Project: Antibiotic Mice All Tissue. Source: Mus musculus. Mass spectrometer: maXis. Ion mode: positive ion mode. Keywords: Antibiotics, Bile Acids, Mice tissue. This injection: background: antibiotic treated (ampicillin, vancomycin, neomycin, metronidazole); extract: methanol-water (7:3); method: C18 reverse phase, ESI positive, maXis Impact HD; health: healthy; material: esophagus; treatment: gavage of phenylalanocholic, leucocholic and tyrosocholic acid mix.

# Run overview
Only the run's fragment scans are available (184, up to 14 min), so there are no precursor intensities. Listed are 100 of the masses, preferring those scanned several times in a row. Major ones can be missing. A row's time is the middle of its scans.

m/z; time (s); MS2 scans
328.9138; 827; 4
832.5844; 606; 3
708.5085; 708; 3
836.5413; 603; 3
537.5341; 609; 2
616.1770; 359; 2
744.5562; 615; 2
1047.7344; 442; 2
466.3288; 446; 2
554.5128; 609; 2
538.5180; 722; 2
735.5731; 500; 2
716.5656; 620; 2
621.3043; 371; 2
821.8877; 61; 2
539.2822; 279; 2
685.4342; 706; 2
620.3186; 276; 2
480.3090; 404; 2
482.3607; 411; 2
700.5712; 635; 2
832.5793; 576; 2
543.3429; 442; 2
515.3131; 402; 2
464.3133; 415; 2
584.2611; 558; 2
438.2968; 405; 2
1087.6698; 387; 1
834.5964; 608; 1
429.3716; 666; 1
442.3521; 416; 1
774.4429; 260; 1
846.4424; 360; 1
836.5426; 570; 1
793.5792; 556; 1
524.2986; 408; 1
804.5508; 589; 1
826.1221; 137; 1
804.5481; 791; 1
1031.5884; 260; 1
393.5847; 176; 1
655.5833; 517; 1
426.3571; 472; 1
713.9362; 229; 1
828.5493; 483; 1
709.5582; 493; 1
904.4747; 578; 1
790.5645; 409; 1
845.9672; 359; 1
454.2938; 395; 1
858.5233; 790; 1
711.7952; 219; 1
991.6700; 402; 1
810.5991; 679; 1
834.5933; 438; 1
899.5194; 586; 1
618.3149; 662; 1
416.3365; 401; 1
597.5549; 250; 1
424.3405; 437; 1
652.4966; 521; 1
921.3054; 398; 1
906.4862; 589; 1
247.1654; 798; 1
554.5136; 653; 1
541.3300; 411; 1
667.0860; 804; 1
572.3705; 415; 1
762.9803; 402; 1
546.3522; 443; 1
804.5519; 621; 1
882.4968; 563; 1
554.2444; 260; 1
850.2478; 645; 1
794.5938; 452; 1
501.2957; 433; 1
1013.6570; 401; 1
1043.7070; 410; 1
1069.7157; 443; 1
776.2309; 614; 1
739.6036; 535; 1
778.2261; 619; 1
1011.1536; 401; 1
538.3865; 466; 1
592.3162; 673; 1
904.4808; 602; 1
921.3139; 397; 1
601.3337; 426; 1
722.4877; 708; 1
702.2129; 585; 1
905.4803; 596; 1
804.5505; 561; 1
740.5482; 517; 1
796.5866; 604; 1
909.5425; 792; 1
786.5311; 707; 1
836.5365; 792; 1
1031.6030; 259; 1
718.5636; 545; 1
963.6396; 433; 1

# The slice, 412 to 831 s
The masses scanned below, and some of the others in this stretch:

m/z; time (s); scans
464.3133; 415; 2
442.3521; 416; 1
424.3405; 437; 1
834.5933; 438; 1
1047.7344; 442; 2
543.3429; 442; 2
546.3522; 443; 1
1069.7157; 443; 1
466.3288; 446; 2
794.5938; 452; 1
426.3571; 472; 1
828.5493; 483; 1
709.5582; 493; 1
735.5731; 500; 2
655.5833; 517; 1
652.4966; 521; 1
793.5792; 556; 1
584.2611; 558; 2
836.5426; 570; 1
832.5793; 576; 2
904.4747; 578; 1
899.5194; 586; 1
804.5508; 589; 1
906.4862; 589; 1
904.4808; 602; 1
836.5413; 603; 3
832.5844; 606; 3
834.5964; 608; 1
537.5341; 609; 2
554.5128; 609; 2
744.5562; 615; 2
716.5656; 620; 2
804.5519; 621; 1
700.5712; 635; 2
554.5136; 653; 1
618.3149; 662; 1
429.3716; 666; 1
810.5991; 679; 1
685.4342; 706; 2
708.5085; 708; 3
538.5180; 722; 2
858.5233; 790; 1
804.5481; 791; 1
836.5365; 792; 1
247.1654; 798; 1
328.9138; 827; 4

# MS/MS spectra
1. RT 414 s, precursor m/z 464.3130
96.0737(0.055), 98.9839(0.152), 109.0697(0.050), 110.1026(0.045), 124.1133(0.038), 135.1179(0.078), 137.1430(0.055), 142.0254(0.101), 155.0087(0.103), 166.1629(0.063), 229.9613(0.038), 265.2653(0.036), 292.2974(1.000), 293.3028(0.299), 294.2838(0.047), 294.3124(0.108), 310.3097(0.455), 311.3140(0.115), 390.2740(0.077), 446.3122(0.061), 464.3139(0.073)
Probably LPE O-18:2, C23H46NO6P, as [M+H]+. A better scan would help confirm this.
Fragment ions:
  464.3139 precursor
  390.2740 C20H41NO4P+ (loss of C3H6O2)
  310.3097 C20H40NO+
  292.2974 C20H38N+
  142.0254 C2H9NO4P+
  98.9839 H4O4P+

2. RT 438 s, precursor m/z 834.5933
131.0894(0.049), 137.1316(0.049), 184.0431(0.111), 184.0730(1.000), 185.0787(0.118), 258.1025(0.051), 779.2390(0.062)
Ion formula probably C48H85NO8P+.
Fragment ions:
  137.1316 C10H17+

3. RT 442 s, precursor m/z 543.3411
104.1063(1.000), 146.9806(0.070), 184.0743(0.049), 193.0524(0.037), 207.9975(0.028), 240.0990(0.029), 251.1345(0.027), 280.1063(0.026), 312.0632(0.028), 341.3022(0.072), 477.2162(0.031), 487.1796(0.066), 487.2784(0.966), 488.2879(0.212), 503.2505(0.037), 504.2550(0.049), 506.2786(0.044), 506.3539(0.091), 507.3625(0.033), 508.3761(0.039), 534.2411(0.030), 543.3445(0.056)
A weak lead: LPS 18:0, C24H48NO9P, [M+NH4]+. Another ion of the same compound would help confirm this.
Fragment ions:
  543.3445 precursor
  487.2784 C20H44N2O9P+ (loss of C4H8)
  341.3022 C21H41O3+
  104.1063 C5H14NO+

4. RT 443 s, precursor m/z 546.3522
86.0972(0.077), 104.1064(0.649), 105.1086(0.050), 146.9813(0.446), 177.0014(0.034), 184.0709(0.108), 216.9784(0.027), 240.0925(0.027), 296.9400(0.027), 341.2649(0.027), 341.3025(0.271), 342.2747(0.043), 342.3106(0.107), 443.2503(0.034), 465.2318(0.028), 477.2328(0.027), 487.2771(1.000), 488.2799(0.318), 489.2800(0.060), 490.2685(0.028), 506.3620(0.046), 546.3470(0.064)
Tentative: LPC 18:0 (C26H54NO7P, [M+Na]+). Class: lysophosphatidylcholine.
Fragment ions:
  546.3470 precursor
  487.2771 C23H45NaO7P+ (loss of C3H9N)
  341.3025 C21H41O3+
  146.9813 C2H5NaO4P+
  104.1064 C5H14NO+
  86.0972 C5H12N+

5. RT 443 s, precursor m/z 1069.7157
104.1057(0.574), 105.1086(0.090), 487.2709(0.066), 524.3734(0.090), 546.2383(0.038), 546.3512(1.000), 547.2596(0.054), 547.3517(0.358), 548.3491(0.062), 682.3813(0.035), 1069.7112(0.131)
Comes out with scan 4, and the two masses fit one molecule, C26H54NO7P, as [M+Na]+ there and [2M+Na]+ here. So this ion is probably C52H108N2NaO14P2+.

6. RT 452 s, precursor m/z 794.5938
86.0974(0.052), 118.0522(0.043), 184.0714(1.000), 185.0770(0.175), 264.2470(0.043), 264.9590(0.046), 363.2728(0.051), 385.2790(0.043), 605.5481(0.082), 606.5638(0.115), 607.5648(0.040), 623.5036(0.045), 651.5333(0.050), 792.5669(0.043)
Ion formula probably C42H85NO10P+. Likely class: Glycerophospholipids.
Fragment ions:
  651.5333 C36H76O7P+
  605.5481 C39H73O4+
  363.2728 C19H39O6+
  86.0974 C5H12N+

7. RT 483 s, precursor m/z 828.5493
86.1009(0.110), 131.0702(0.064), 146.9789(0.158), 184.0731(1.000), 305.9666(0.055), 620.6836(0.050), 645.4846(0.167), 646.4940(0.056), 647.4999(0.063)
Ion formula probably C46H80NNaO8P+. Likely class: Glycerophospholipids.
Fragment ions:
  131.0702 C6H11O3+

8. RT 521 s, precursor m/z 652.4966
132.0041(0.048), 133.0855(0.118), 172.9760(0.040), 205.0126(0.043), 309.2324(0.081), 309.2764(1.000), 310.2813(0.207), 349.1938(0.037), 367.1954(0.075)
[M+NH4]+ of C34H66O10; a weak lead is CCCCCCCCC=CCCCCCCCC(=O)OCCOCCOCCOCCOCCOCCOCCOCCO or something close to it. Likely class: Fatty Acyls.
Fragment ions:
  367.1954 C16H31O9+
  309.2764 C20H37O2+

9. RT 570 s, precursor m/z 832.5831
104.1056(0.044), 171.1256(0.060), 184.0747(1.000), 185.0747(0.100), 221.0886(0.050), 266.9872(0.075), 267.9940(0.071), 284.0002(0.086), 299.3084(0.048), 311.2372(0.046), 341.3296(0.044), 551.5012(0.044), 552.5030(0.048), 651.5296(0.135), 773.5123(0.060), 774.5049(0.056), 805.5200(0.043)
Ion C48H83NO8P+, likely [M+H]+ of C48H82NO8P; structure open. Likely class: Glycerophospholipids.
Fragment ions:
  774.5049 C44H73NO8P+ (loss of C4H10)
  773.5123 C45H74O8P+ (loss of C3H9N)
  551.5012 C35H67O4+
  311.2372 C22H31O+
  104.1056 C5H14NO+

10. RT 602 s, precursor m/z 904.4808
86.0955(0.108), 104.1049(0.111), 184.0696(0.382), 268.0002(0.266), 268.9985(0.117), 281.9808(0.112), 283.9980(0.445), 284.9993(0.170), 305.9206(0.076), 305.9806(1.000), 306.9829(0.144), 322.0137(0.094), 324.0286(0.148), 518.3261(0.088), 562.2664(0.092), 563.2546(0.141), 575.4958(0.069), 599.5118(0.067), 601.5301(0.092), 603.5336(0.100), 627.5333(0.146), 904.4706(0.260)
By mass alone: 86.0955 C5H12N+.

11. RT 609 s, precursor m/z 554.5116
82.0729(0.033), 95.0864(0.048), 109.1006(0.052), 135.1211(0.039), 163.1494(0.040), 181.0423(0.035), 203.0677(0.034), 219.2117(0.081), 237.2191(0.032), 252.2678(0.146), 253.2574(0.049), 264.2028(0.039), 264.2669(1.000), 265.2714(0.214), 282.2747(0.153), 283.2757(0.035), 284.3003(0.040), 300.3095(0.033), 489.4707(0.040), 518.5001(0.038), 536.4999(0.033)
Ion C34H68NO4+, likely [M+H]+ of C34H67NO4; structure open. A better scan would help confirm this.
Fragment ions:
  264.2669 C18H34N+
  252.2678 C17H34N+
  219.2117 C16H27+
  109.1006 C8H13+
  95.0864 C7H11+

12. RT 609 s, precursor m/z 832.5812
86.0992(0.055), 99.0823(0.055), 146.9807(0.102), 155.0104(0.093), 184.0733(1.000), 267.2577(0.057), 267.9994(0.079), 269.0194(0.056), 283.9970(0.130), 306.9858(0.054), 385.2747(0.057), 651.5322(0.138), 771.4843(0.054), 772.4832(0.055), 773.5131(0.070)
A weak lead: PC 40:7, C48H82NO8P, [M+H]+.
Fragment ions:
  773.5131 C45H74O8P+ (loss of C3H9N)
  385.2747 C25H37O3+
  283.9970 C10H7NO7P+
  269.0194 C11H10O6P+
  267.9994 C10H7NO6P+
  155.0104 C3H8O5P+

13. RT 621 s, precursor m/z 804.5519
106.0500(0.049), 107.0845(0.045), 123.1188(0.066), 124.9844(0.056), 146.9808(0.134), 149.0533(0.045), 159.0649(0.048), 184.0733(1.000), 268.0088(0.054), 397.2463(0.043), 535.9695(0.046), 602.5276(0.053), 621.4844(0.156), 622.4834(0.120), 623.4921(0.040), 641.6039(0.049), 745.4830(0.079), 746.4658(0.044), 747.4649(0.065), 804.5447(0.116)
Probably PC 38:7, C46H78NO8P, as [M+H]+.
Fragment ions:
  804.5447 precursor
  745.4830 C43H70O8P+ (loss of C3H9N)
  159.0649 C7H11O4+
  107.0845 C8H11+
  106.0500 C3H8NO3+

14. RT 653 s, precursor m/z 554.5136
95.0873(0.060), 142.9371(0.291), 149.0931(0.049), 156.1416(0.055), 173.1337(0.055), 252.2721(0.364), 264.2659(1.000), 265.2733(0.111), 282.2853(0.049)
The ion is C34H68NO4+. A better scan would help confirm this. Much of the strong signal is not assigned to this ion.

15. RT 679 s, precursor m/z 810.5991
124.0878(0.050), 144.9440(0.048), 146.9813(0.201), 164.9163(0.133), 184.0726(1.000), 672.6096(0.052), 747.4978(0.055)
Ion C46H85NO8P+, likely [M+H]+ of C46H84NO8P; structure open. Likely class: Glycerophospholipids.

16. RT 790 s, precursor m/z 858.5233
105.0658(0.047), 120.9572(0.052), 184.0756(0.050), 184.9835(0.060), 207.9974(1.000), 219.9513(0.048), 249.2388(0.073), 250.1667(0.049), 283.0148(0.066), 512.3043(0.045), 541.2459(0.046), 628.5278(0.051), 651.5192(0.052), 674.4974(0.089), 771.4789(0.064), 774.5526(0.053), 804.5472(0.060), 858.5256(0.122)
Ion C46H78NNaO10P+, likely [M+Na]+ of C46H78NO10P; structure open. Likely class: Glycerophospholipids. A better scan would help confirm this.
Fragment ions:
  858.5256 precursor
  207.9974 C3H8NNaO6P+

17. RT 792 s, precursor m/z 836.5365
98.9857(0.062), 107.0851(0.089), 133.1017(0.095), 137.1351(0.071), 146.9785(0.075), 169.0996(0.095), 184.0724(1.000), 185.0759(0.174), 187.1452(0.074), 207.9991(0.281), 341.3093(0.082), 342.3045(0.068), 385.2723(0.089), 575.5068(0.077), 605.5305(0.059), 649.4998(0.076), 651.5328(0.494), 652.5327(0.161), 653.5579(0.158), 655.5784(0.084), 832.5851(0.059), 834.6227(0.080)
Comes out with scan 16, and the two masses fit one molecule, C46H78NO10P, as [M+Na]+ there and [M+H]+ here. Probably PS 40:6, C46H78NO10P, as [M+H]+.
Fragment ions:
  649.4998 C39H69O7+
  207.9991 C5H7NO6P+
  133.1017 C10H13+
  107.0851 C8H11+

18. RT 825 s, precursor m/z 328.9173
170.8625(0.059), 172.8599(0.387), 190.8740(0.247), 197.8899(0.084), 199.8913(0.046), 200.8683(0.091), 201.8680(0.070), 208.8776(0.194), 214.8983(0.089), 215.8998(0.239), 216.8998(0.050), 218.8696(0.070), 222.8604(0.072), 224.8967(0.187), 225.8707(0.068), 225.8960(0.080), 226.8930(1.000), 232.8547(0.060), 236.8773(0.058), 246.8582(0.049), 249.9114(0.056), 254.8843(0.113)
Reads as inorganic or metal-containing ion. A better scan would help confirm this.

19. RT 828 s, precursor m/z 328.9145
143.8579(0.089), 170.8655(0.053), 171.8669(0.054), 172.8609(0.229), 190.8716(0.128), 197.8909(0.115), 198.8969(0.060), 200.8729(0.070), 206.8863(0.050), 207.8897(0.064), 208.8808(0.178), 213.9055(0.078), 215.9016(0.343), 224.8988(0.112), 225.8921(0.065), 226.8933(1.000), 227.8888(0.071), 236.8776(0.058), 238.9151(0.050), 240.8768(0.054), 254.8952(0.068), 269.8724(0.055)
Reads as inorganic or metal-containing ion.

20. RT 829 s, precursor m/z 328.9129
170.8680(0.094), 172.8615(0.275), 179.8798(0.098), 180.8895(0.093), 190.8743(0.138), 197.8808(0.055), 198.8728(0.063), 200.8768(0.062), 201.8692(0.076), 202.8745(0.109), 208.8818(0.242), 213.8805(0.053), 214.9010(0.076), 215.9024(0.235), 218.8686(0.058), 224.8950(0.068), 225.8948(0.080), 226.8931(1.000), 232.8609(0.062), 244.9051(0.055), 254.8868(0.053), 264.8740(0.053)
Reads as inorganic or metal-containing ion.

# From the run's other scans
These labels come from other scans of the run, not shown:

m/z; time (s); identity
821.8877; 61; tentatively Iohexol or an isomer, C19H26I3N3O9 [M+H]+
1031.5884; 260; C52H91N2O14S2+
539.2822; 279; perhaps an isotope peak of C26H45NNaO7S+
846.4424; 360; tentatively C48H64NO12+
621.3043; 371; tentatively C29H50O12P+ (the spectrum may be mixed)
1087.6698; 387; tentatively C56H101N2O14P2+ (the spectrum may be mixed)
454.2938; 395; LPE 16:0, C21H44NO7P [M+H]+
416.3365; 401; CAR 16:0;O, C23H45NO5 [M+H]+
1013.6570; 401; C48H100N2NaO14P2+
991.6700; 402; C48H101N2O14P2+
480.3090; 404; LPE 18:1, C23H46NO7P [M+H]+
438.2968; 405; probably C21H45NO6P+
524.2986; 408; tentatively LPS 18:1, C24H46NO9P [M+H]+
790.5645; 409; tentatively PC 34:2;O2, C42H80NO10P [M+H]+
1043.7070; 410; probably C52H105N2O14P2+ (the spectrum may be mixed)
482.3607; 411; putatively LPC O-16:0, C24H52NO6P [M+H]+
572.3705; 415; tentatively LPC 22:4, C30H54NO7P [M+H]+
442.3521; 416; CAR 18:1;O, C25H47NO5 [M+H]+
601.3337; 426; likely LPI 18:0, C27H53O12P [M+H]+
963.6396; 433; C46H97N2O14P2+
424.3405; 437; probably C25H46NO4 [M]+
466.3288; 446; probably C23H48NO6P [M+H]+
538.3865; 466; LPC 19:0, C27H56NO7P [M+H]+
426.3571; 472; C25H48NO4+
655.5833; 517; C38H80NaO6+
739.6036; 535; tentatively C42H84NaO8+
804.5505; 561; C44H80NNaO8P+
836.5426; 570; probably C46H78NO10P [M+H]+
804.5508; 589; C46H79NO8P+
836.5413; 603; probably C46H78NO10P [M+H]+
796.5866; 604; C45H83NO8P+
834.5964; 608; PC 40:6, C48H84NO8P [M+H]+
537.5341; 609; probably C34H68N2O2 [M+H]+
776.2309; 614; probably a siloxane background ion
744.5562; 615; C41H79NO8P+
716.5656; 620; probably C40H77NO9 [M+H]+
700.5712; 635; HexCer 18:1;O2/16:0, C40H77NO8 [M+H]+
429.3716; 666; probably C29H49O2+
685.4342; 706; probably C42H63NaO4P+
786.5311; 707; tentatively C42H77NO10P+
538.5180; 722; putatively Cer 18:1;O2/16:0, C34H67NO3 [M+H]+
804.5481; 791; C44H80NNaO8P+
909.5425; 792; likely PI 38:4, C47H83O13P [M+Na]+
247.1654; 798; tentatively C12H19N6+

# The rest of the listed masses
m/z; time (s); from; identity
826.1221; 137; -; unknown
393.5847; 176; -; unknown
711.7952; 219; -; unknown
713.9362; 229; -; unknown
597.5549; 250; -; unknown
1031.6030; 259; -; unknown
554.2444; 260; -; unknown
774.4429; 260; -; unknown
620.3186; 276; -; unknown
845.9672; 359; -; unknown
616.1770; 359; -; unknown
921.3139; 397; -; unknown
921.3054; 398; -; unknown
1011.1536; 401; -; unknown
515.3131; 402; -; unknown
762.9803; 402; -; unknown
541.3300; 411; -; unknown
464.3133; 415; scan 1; likely LPE O-18:2, C23H46NO6P [M+H]+
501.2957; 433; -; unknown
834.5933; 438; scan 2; tentatively C48H85NO8P+
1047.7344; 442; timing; probably [2M+H]+ of the molecule that gives 546.3522 (tentatively LPC 18:0 or an isomer)
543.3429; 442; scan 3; tentatively LPS 18:0, C24H48NO9P [M+NH4]+
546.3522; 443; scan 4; tentatively LPC 18:0 or an isomer, C26H54NO7P [M+Na]+
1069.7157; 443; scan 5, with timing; probably [2M+Na]+ of the molecule that gives 546.3522 (tentatively LPC 18:0 or an isomer)
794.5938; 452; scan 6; tentatively C42H85NO10P+
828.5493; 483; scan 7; tentatively C46H80NNaO8P+
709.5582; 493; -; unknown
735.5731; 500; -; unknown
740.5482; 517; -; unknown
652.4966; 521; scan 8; tentatively CCCCCCCCC=CCCCCCCCC(=O)OCCOCCOCCOCCOCCOCCOCCOCCO or an isomer, C34H66O10 [M+NH4]+, usually a lab contaminant
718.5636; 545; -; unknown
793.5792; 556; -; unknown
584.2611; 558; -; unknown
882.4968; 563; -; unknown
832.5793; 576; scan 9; probably C48H82NO8P [M+H]+
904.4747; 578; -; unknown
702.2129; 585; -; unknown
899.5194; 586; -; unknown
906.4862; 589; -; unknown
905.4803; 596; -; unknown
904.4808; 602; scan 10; unknown
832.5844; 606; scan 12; tentatively PC 40:7, C48H82NO8P [M+H]+
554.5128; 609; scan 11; probably C34H67NO4 [M+H]+
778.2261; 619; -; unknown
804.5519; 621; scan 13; likely PC 38:7, C46H78NO8P [M+H]+
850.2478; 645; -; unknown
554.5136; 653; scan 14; probably C34H68NO4+ (the spectrum may be mixed)
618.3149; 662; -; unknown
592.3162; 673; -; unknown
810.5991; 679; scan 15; probably C46H84NO8P [M+H]+
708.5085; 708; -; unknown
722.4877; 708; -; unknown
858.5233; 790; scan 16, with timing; probably [M+Na]+ of the molecule that gives 836.5365 (likely PS 40:6)
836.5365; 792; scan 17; likely PS 40:6, C46H78NO10P [M+H]+
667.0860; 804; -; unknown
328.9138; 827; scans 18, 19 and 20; probably an inorganic or metal-containing ion

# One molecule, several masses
- At 443 s, 3 masses probably come from one molecule, tentatively LPC 18:0 or an isomer (C26H54NO7P): 546.3522 [M+Na]+, 1047.7344 [2M+H]+ and 1069.7157 [2M+Na]+.
- At 792 s, 2 masses probably come from one molecule, likely PS 40:6 (C46H78NO10P): 836.5365 [M+H]+ and 858.5233 [M+Na]+.